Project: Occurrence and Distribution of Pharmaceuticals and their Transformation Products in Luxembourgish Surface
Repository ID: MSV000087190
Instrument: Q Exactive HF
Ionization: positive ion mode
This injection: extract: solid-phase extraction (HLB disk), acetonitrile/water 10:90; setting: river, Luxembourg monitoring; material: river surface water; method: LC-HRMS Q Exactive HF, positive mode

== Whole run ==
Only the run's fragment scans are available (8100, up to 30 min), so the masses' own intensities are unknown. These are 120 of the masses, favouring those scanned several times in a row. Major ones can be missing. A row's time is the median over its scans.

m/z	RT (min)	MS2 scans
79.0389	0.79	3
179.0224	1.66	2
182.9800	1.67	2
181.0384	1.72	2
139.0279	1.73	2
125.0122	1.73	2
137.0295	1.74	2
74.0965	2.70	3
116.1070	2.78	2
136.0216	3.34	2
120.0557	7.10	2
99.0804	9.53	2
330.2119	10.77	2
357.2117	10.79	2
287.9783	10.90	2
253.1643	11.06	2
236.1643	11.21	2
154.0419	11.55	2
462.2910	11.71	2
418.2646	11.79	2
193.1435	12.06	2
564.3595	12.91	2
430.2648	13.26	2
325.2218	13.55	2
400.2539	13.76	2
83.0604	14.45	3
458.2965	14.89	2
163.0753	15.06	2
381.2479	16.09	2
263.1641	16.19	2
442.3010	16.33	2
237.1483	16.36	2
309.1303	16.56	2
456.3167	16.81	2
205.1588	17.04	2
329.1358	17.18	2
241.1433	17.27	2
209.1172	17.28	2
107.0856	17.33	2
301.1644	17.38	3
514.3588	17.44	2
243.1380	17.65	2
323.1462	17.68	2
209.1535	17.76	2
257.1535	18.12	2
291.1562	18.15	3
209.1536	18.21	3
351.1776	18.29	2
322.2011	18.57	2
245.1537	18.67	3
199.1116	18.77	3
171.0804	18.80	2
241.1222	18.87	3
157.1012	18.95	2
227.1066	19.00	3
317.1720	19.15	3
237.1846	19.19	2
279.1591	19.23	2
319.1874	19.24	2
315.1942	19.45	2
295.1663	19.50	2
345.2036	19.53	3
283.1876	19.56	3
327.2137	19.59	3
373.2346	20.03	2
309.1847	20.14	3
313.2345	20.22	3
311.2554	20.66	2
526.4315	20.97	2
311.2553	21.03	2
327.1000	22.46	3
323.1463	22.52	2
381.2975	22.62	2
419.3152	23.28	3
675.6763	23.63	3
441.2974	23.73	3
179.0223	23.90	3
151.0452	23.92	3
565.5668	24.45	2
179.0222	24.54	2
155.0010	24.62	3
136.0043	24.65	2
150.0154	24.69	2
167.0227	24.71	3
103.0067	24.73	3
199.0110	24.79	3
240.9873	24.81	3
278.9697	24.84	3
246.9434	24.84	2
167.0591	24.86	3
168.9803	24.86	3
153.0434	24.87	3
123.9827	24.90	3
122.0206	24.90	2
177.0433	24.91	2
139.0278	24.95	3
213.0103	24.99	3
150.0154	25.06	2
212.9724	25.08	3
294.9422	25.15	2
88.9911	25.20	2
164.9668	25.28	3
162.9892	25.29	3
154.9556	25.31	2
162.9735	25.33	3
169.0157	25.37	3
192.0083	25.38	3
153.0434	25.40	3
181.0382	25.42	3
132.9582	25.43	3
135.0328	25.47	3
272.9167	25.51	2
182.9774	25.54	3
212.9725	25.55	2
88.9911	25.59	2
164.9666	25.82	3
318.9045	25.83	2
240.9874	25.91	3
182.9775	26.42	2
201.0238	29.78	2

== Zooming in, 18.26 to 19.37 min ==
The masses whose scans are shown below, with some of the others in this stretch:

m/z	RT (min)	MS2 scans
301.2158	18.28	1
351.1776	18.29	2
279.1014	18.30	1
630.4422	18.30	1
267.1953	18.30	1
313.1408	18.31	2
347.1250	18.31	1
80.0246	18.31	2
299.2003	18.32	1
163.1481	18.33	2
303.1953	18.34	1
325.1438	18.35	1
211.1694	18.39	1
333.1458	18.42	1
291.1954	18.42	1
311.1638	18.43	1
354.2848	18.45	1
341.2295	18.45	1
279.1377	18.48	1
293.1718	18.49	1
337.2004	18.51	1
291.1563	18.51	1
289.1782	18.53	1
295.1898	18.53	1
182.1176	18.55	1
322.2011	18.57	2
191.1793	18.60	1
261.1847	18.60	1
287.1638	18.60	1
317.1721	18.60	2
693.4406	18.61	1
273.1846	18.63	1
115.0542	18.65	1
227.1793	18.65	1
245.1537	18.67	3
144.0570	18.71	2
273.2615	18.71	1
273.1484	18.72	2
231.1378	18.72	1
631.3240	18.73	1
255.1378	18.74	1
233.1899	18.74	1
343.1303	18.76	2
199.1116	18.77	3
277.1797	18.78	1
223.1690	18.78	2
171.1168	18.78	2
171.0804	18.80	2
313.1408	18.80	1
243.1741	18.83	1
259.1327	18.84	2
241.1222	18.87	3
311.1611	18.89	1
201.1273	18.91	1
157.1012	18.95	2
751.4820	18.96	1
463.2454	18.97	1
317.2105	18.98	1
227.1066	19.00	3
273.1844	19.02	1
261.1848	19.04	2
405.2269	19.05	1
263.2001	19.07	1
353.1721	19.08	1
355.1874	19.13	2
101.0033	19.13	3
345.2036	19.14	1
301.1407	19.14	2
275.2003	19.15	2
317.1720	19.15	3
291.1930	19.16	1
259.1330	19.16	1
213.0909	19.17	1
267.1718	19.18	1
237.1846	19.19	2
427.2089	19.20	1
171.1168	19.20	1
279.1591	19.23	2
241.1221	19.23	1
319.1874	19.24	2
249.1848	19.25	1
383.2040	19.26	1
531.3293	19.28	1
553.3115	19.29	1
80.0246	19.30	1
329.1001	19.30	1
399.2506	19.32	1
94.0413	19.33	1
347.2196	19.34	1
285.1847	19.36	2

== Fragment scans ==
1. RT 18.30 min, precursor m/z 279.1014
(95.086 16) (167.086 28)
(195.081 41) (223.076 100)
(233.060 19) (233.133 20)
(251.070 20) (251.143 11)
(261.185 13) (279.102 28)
Ion formula C18H15O3+; adduct and structure open. A better scan would help confirm this.
Peak assignments: 167.086 C13H11+ | 195.081 C14H11O+ loss of C4H4O2 | 223.076 C15H11O2+ loss of C3H4O | 233.060 C16H9O2+ loss of C2H6O | 251.070 C16H11O3+ loss of C2H4 | 279.102 precursor

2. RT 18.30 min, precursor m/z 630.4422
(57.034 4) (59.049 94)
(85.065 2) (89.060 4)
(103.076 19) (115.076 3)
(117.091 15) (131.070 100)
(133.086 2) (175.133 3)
C30H64NO12+; most likely C30H60O12 as [M+NH4]+. No structure assigned.
Chance of each structure for C30H60O12 [M+NH4]+: CC(O)COC(C)COC(C)COC(C)COC(C)COC(C)COC(C)COC(C)COC(C)COC(C)C(=O)O (in silico), p=11% | CC(O)COC(C)COC(C)COC(C)COC(C)COC(C)COC(C)COC(C)COC(C)COCCC(=O)O, p=4% | none of these, p=85%
Peak assignments: 59.049 C3H7O+ | 89.060 C4H9O2+ | 103.076 C5H11O2+ | 117.091 C6H13O2+ | 131.070 C6H11O3+

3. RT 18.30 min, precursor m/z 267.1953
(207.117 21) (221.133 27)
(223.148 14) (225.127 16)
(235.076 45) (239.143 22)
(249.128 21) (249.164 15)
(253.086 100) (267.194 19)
C16H27O3+; most likely C16H26O3 as [M+H]+. No structure assigned.

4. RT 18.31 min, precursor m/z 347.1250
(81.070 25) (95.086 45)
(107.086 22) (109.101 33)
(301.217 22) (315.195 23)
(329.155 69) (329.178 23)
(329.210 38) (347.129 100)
Ion formula C20H20NaO4+; adduct and structure open. This ion alone may not settle the call.

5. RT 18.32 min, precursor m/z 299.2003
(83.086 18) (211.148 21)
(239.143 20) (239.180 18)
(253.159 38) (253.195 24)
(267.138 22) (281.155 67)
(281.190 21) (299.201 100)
Ion formula C20H27O2+; adduct and structure open.
Peak assignments: 83.086 C6H11+ | 211.148 C16H19+ loss of C4H8O2 | 239.143 C17H19O+ loss of C3H8O | 239.180 C18H23+ loss of C2H4O2 | 253.159 C18H21O+ loss of C2H6O | 253.195 C19H25+ loss of CH2O2 | 281.190 C20H25O+ loss of H2O | 299.201 precursor

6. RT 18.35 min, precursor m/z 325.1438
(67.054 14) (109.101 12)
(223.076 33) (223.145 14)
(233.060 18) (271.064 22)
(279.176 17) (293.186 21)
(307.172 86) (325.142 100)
Best ion formula, uncertain: C20H21O4+. A better scan would help confirm this.

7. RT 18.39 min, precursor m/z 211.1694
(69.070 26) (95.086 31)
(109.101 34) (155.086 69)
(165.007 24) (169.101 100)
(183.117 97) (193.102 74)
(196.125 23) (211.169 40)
Best ion formula, uncertain: C13H23O2+.

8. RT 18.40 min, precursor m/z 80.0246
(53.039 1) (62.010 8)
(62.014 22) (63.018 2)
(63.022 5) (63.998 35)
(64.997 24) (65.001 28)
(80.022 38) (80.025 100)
Ion formula C2H7OS+; adduct and structure open. What was isolated is the M+1 isotope of that ion.

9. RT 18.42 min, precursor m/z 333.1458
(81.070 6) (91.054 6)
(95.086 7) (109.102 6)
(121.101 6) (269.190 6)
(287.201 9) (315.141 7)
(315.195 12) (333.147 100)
Ion formula C20H22NaO3+; adduct and structure open. This ion alone may not settle the call.
Peak assignments: 81.070 C6H9+ | 91.054 C7H7+ | 95.086 C7H11+ | 109.102 C8H13+ | 121.101 C9H13+ | 333.147 precursor

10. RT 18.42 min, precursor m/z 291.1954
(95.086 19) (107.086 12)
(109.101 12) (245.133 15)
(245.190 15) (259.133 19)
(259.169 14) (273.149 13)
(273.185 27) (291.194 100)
Ion formula C18H27O3+; adduct and structure open.
Peak assignments: 95.086 C7H11+ | 107.086 C8H11+ | 109.101 C8H13+ | 245.190 C17H25O+ loss of CH2O2 | 259.169 C17H23O2+ loss of CH4O | 273.185 C18H25O2+ loss of H2O | 291.194 precursor

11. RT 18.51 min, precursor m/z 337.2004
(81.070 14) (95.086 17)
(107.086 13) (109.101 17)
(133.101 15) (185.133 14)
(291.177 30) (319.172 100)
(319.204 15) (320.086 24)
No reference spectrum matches. No confident formula. Fragments with one fitting formula: 133.101 C10H13+, 109.101 C8H13+, 107.086 C8H11+, 95.086 C7H11+, 81.070 C6H9+.

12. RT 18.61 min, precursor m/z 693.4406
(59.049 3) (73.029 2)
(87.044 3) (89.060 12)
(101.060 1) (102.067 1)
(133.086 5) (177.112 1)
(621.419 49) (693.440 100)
C33H66NaO13+; most likely C33H66O13 as [M+Na]+. No structure assigned. This ion alone may not settle the call.
Peak assignments: 59.049 C3H7O+ | 73.029 C3H5O2+ | 87.044 C4H7O2+ | 89.060 C4H9O2+ | 133.086 C6H13O3+ | 621.419 C30H62NaO11+ loss of C3H4O2 | 693.440 precursor

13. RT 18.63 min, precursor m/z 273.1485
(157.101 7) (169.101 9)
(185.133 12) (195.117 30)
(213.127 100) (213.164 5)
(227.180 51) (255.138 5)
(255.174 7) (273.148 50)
Ion formula C17H21O3+; adduct and structure open.
Peak assignments: 157.101 C12H13+ | 169.101 C13H13+ | 185.133 C14H17+ loss of C3H4O3 | 195.117 C15H15+ loss of C2H6O3 | 213.127 C15H17O+ loss of C2H4O2 | 255.138 C17H19O2+ loss of H2O | 273.148 precursor

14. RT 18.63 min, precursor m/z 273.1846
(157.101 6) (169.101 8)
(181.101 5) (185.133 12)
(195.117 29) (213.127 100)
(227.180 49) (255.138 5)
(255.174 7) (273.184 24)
Ion formula C18H25O2+; adduct and structure open.
Peak assignments: 157.101 C12H13+ | 169.101 C13H13+ | 185.133 C14H17+ loss of C4H8O2 | 195.117 C15H15+ | 213.127 C15H17O+ loss of C3H8O | 227.180 C17H23+ loss of CH2O2 | 255.174 C18H23O+ loss of H2O | 273.184 precursor

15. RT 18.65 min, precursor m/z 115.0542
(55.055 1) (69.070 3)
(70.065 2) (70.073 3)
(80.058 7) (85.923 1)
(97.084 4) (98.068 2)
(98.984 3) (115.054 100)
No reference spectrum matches. No confident formula.

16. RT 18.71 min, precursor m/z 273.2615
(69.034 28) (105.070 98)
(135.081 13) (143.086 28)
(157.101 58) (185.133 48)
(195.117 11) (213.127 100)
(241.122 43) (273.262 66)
Best ion formula, uncertain: C16H34NO2+. What was isolated is the M+1 isotope of that ion.

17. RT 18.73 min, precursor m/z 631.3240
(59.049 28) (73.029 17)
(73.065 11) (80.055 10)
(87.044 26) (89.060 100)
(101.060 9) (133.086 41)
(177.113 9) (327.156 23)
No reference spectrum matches. Tentative formulas, best first: C36H48NaO8+ 0.23. Fragments with one fitting formula: 133.086 C6H13O3+, 101.060 C5H9O2+, 89.060 C4H9O2+, 87.044 C4H7O2+, 73.065 C4H9O+, 73.029 C3H5O2+, 59.049 C3H7O+.

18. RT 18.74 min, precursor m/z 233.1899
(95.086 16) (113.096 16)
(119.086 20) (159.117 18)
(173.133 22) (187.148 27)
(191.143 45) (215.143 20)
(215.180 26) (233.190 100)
Ion formula C16H25O+; adduct and structure open.
Peak assignments: 95.086 C7H11+ | 113.096 C7H13O+ | 119.086 C9H11+ | 159.117 C12H15+ loss of C4H10O | 173.133 C13H17+ loss of C3H8O | 187.148 C14H19+ loss of C2H6O | 191.143 C13H19O+ loss of C3H6 | 215.180 C16H23+ loss of H2O | 233.190 precursor

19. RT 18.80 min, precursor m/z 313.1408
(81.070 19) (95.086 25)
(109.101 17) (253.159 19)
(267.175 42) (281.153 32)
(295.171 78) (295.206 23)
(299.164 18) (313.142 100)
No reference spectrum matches. No confident formula. Fragments with one fitting formula: 109.101 C8H13+, 95.086 C7H11+, 81.070 C6H9+.

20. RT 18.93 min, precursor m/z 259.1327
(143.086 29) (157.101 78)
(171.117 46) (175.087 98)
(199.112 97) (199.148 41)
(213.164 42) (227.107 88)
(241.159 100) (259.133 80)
Ion formula C16H19O3+; adduct and structure open.
Peak assignments: 143.086 C11H11+ | 157.101 C12H13+ | 171.117 C13H15+ loss of C3H4O3 | 199.112 C14H15O+ loss of C2H4O2 | 227.107 C15H15O2+ loss of CH4O | 259.133 precursor

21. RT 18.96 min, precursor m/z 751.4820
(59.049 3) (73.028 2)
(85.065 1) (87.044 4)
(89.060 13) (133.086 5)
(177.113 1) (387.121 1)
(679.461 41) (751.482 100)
C36H72NaO14+; most likely C36H72O14 as [M+Na]+. No structure assigned. This ion alone may not settle the call.
Peak assignments: 59.049 C3H7O+ | 73.028 C3H5O2+ | 87.044 C4H7O2+ | 89.060 C4H9O2+ | 133.086 C6H13O3+ | 679.461 C33H68NaO12+ loss of C3H4O2 | 751.482 precursor

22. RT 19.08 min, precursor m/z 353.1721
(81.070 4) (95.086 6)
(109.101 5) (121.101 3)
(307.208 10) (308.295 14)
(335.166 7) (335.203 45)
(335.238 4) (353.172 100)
C20H26NaO4+; most likely C20H26O4 as [M+Na]+. No structure assigned.

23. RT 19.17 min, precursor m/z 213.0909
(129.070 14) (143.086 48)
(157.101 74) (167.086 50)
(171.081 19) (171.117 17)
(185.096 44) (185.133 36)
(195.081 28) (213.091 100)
Ion formula C14H13O2+; adduct and structure open.
Peak assignments: 129.070 C10H9+ loss of C4H4O2 | 143.086 C11H11+ loss of C3H2O2 | 157.101 C12H13+ loss of C2O2 | 167.086 C13H11+ loss of CH2O2 | 171.081 C12H11O+ loss of C2H2O | 185.096 C13H13O+ loss of CO | 195.081 C14H11O+ loss of H2O | 213.091 precursor

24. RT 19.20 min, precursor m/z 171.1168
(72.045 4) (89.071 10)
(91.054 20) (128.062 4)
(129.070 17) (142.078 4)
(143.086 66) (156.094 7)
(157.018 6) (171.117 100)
Ion formula C13H15+; adduct and structure open.
Peak assignments: 91.054 C7H7+ loss of C6H8 | 129.070 C10H9+ loss of C3H6 | 143.086 C11H11+ loss of C2H4 | 156.094 C12H12+• | 171.117 precursor

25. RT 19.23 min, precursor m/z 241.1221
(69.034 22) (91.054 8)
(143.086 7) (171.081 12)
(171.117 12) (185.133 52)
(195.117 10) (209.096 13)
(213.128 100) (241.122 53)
Ion formula C16H17O2+; adduct and structure open.
Peak assignments: 69.034 C4H5O+ | 91.054 C7H7+ | 143.086 C11H11+ loss of C5H6O2 | 171.081 C12H11O+ loss of C4H6O | 171.117 C13H15+ loss of C3H2O2 | 185.133 C14H17+ loss of C2O2 | 195.117 C15H15+ loss of CH2O2 | 209.096 C15H13O+ loss of CH4O | 213.128 C15H17O+ loss of CO | 241.122 precursor

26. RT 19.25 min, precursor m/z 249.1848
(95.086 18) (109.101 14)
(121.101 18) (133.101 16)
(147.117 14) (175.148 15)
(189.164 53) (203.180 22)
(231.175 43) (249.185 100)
C16H25O2+; most likely C16H24O2 as [M+H]+. No structure assigned.
Peak assignments: 95.086 C7H11+ | 109.101 C8H13+ | 121.101 C9H13+ | 133.101 C10H13+ | 147.117 C11H15+ | 175.148 C13H19+ loss of C3H6O2 | 189.164 C14H21+ loss of C2H4O2 | 203.180 C15H23+ loss of CH2O2 | 231.175 C16H23O+ loss of H2O | 249.185 precursor

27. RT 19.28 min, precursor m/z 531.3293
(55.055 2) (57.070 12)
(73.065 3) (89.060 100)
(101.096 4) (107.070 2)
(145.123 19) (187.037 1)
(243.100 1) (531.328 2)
[M+H]+ of C24H51O10P; best candidate, uncertain: tris[2-(2-butoxyethoxy)ethyl] phosphate, CCCCOCCOCCOP(=O)(OCCOCCOCCCC)OCCOCCOCCCC. Likely class: Organic phosphoric acids and derivatives.
Chance of each structure for C24H51O10P [M+H]+: tris[2-(2-butoxyethoxy)ethyl] phosphate, CCCCOCCOCCOP(=O)(OCCOCCOCCCC)OCCOCCOCCCC, p=65% | CC(C)COCCOCCOP(=O)(OCCOCCOCC(C)C)OCCOCCOCC(C)C (in silico), p=3% | none of these, p=32%
Peak assignments: 57.070 C4H9+ | 89.060 C4H9O2+ | 101.096 C6H13O+ | 145.123 C8H17O2+ | 531.328 precursor

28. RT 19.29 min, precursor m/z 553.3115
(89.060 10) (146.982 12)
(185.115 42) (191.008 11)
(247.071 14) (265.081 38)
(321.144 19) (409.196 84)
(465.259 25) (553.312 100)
Comes out with scan 27, and the two masses fit one molecule, C24H51O10P, as [M+H]+ there and [M+Na]+ here. That would make the ion C24H51NaO10P+.
Chance of each structure for C24H51O10P [M+Na]+: tris[2-(2-butoxyethoxy)ethyl] phosphate, CCCCOCCOCCOP(=O)(OCCOCCOCCCC)OCCOCCOCCCC, p=48% | tris[1-(1-butoxyethoxy)ethyl] phosphate, CCCCOC(C)OC(C)OP(=O)(OC(C)OC(C)OCCCC)OC(C)OC(C)OCCCC, p=3% | CC(C)COCCOCCOP(=O)(OCCOCCOCC(C)C)OCCOCCOCC(C)C (in silico), p=3% | none of these, p=46%
Peak assignments: 89.060 C4H9O2+ | 146.982 C2H5NaO4P+ | 185.115 C8H18NaO3+ | 191.008 C4H9NaO5P+ | 247.071 C8H17NaO5P+ | 265.081 C8H19NaO6P+ | 321.144 C12H27NaO6P+ | 409.196 C16H35NaO8P+ | 465.259 C20H43NaO8P+ loss of C4H8O2 | 553.312 precursor

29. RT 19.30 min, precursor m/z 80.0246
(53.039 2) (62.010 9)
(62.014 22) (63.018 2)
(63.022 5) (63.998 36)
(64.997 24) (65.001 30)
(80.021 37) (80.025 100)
Ion formula C2H7OS+; adduct and structure open. What was isolated is the M+1 isotope of that ion.

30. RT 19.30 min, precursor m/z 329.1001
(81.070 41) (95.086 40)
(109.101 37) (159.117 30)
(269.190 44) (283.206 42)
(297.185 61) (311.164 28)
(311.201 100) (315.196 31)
Ion formula C12H26O4PS2+; adduct and structure open. This ion alone may not settle the call.

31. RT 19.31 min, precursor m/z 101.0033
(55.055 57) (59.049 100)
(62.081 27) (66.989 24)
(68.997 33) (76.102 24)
Ion formula C2H6NaOS+; adduct and structure open. This ion alone may not settle the call.

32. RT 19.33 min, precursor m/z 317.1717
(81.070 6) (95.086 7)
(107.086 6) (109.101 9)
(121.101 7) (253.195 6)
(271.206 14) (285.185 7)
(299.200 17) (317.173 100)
Best ion formula, uncertain: C17H26NaO4+.
Peak assignments: 81.070 C6H9+ | 95.086 C7H11+ | 107.086 C8H11+ | 109.101 C8H13+ | 121.101 C9H13+ | 317.173 precursor

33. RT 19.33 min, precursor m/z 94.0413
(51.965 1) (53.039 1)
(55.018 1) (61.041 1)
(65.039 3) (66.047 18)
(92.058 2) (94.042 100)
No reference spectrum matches. No confident formula. Losses from the precursor: CO to 66.047. Fragments with one fitting formula: 65.039 C5H5+, 55.018 C3H3O+, 53.039 C4H5+.

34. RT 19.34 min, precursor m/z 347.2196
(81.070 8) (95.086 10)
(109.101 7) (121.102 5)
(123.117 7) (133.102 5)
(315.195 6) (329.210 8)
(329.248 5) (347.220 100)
Probably MG 16:3, C19H32O4, as [M+Na]+. This ion alone may not settle the call.
Peak assignments: 81.070 C6H9+ | 95.086 C7H11+ | 109.101 C8H13+ | 121.102 C9H13+ | 123.117 C9H15+ | 133.102 C10H13+ | 329.210 C19H30NaO3+ loss of H2O | 347.220 precursor

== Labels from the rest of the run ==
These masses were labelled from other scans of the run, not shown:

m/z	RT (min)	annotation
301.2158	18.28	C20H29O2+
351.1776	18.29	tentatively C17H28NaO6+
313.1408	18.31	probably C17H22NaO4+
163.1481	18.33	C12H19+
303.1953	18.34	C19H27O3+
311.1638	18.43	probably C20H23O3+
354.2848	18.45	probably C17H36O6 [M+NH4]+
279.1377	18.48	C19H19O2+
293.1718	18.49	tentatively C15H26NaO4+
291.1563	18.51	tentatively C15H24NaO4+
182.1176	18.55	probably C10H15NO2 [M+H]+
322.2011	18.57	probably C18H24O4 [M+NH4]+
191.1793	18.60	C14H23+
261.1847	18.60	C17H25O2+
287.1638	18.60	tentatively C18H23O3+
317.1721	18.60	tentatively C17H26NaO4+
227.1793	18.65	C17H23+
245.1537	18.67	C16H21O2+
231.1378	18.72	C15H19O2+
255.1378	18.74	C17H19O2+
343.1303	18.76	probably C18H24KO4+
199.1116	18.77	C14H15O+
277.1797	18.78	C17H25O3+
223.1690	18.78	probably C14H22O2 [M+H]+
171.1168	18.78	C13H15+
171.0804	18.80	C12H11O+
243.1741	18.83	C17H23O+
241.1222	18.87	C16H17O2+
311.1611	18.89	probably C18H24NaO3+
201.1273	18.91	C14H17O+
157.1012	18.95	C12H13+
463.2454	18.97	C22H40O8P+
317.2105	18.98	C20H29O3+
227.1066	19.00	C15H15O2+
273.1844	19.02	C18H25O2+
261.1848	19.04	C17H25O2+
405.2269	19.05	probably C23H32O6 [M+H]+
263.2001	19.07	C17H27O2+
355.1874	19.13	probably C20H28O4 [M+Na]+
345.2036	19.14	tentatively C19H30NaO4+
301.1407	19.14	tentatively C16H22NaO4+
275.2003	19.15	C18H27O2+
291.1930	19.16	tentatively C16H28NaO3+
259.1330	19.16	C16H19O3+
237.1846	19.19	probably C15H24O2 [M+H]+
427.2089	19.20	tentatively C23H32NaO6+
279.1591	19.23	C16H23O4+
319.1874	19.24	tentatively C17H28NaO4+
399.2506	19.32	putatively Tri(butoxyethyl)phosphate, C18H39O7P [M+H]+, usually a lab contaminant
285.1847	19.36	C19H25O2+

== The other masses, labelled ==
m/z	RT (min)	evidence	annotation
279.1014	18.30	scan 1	probably C18H15O3+
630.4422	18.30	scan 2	probably C30H60O12 [M+NH4]+
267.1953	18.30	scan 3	probably C16H26O3 [M+H]+
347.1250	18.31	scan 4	probably C20H20NaO4+
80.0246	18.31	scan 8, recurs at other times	perhaps an isotope peak of C2H7OS+ (perhaps background, or a peak's tail)
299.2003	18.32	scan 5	C20H27O2+
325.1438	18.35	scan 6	tentatively C20H21O4+
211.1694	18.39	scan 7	tentatively C13H23O2+
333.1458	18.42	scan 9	probably C20H22NaO3+
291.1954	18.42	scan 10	C18H27O3+
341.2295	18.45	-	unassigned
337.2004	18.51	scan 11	unassigned
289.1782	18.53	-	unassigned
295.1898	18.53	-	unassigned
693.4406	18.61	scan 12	probably C33H66O13 [M+Na]+
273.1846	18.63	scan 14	C18H25O2+
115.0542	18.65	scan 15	unassigned
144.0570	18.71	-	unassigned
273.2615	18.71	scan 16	perhaps an isotope peak of C16H34NO2+
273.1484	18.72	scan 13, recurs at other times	C17H21O3+ (perhaps background, or a peak's tail)
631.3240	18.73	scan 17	unassigned
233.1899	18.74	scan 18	C16H25O+
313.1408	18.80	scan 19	unassigned
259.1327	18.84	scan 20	C16H19O3+
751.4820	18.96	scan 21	probably C36H72O14 [M+Na]+
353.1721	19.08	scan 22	probably C20H26O4 [M+Na]+
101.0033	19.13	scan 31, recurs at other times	probably C2H6NaOS+ (perhaps background, or a peak's tail)
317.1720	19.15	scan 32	tentatively C17H26NaO4+
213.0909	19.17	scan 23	C14H13O2+
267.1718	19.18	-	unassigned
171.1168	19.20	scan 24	C13H15+
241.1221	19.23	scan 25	C16H17O2+
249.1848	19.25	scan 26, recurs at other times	probably C16H24O2 [M+H]+ (perhaps background, or a peak's tail)
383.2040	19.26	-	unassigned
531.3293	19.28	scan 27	tentatively tris[2-(2-butoxyethoxy)ethyl] phosphate, C24H51O10P [M+H]+, usually a lab contaminant
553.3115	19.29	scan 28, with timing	probably [M+Na]+ of the molecule that gives 531.3293 (tentatively tris[2-(2-butoxyethoxy)ethyl] phosphate), usually a lab contaminant
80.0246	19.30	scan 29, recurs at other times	perhaps an isotope peak of C2H7OS+ (perhaps background, or a peak's tail)
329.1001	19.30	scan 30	probably C12H26O4PS2+
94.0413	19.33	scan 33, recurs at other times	unassigned (perhaps background, or a peak's tail)
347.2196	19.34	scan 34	likely MG 16:3, C19H32O4 [M+Na]+

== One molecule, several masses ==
- At 19.28 min, 2 masses probably come from one molecule, tentatively tris[2-(2-butoxyethoxy)ethyl] phosphate (C24H51O10P), usually a lab contaminant: 531.3293 [M+H]+ and 553.3115 [M+Na]+.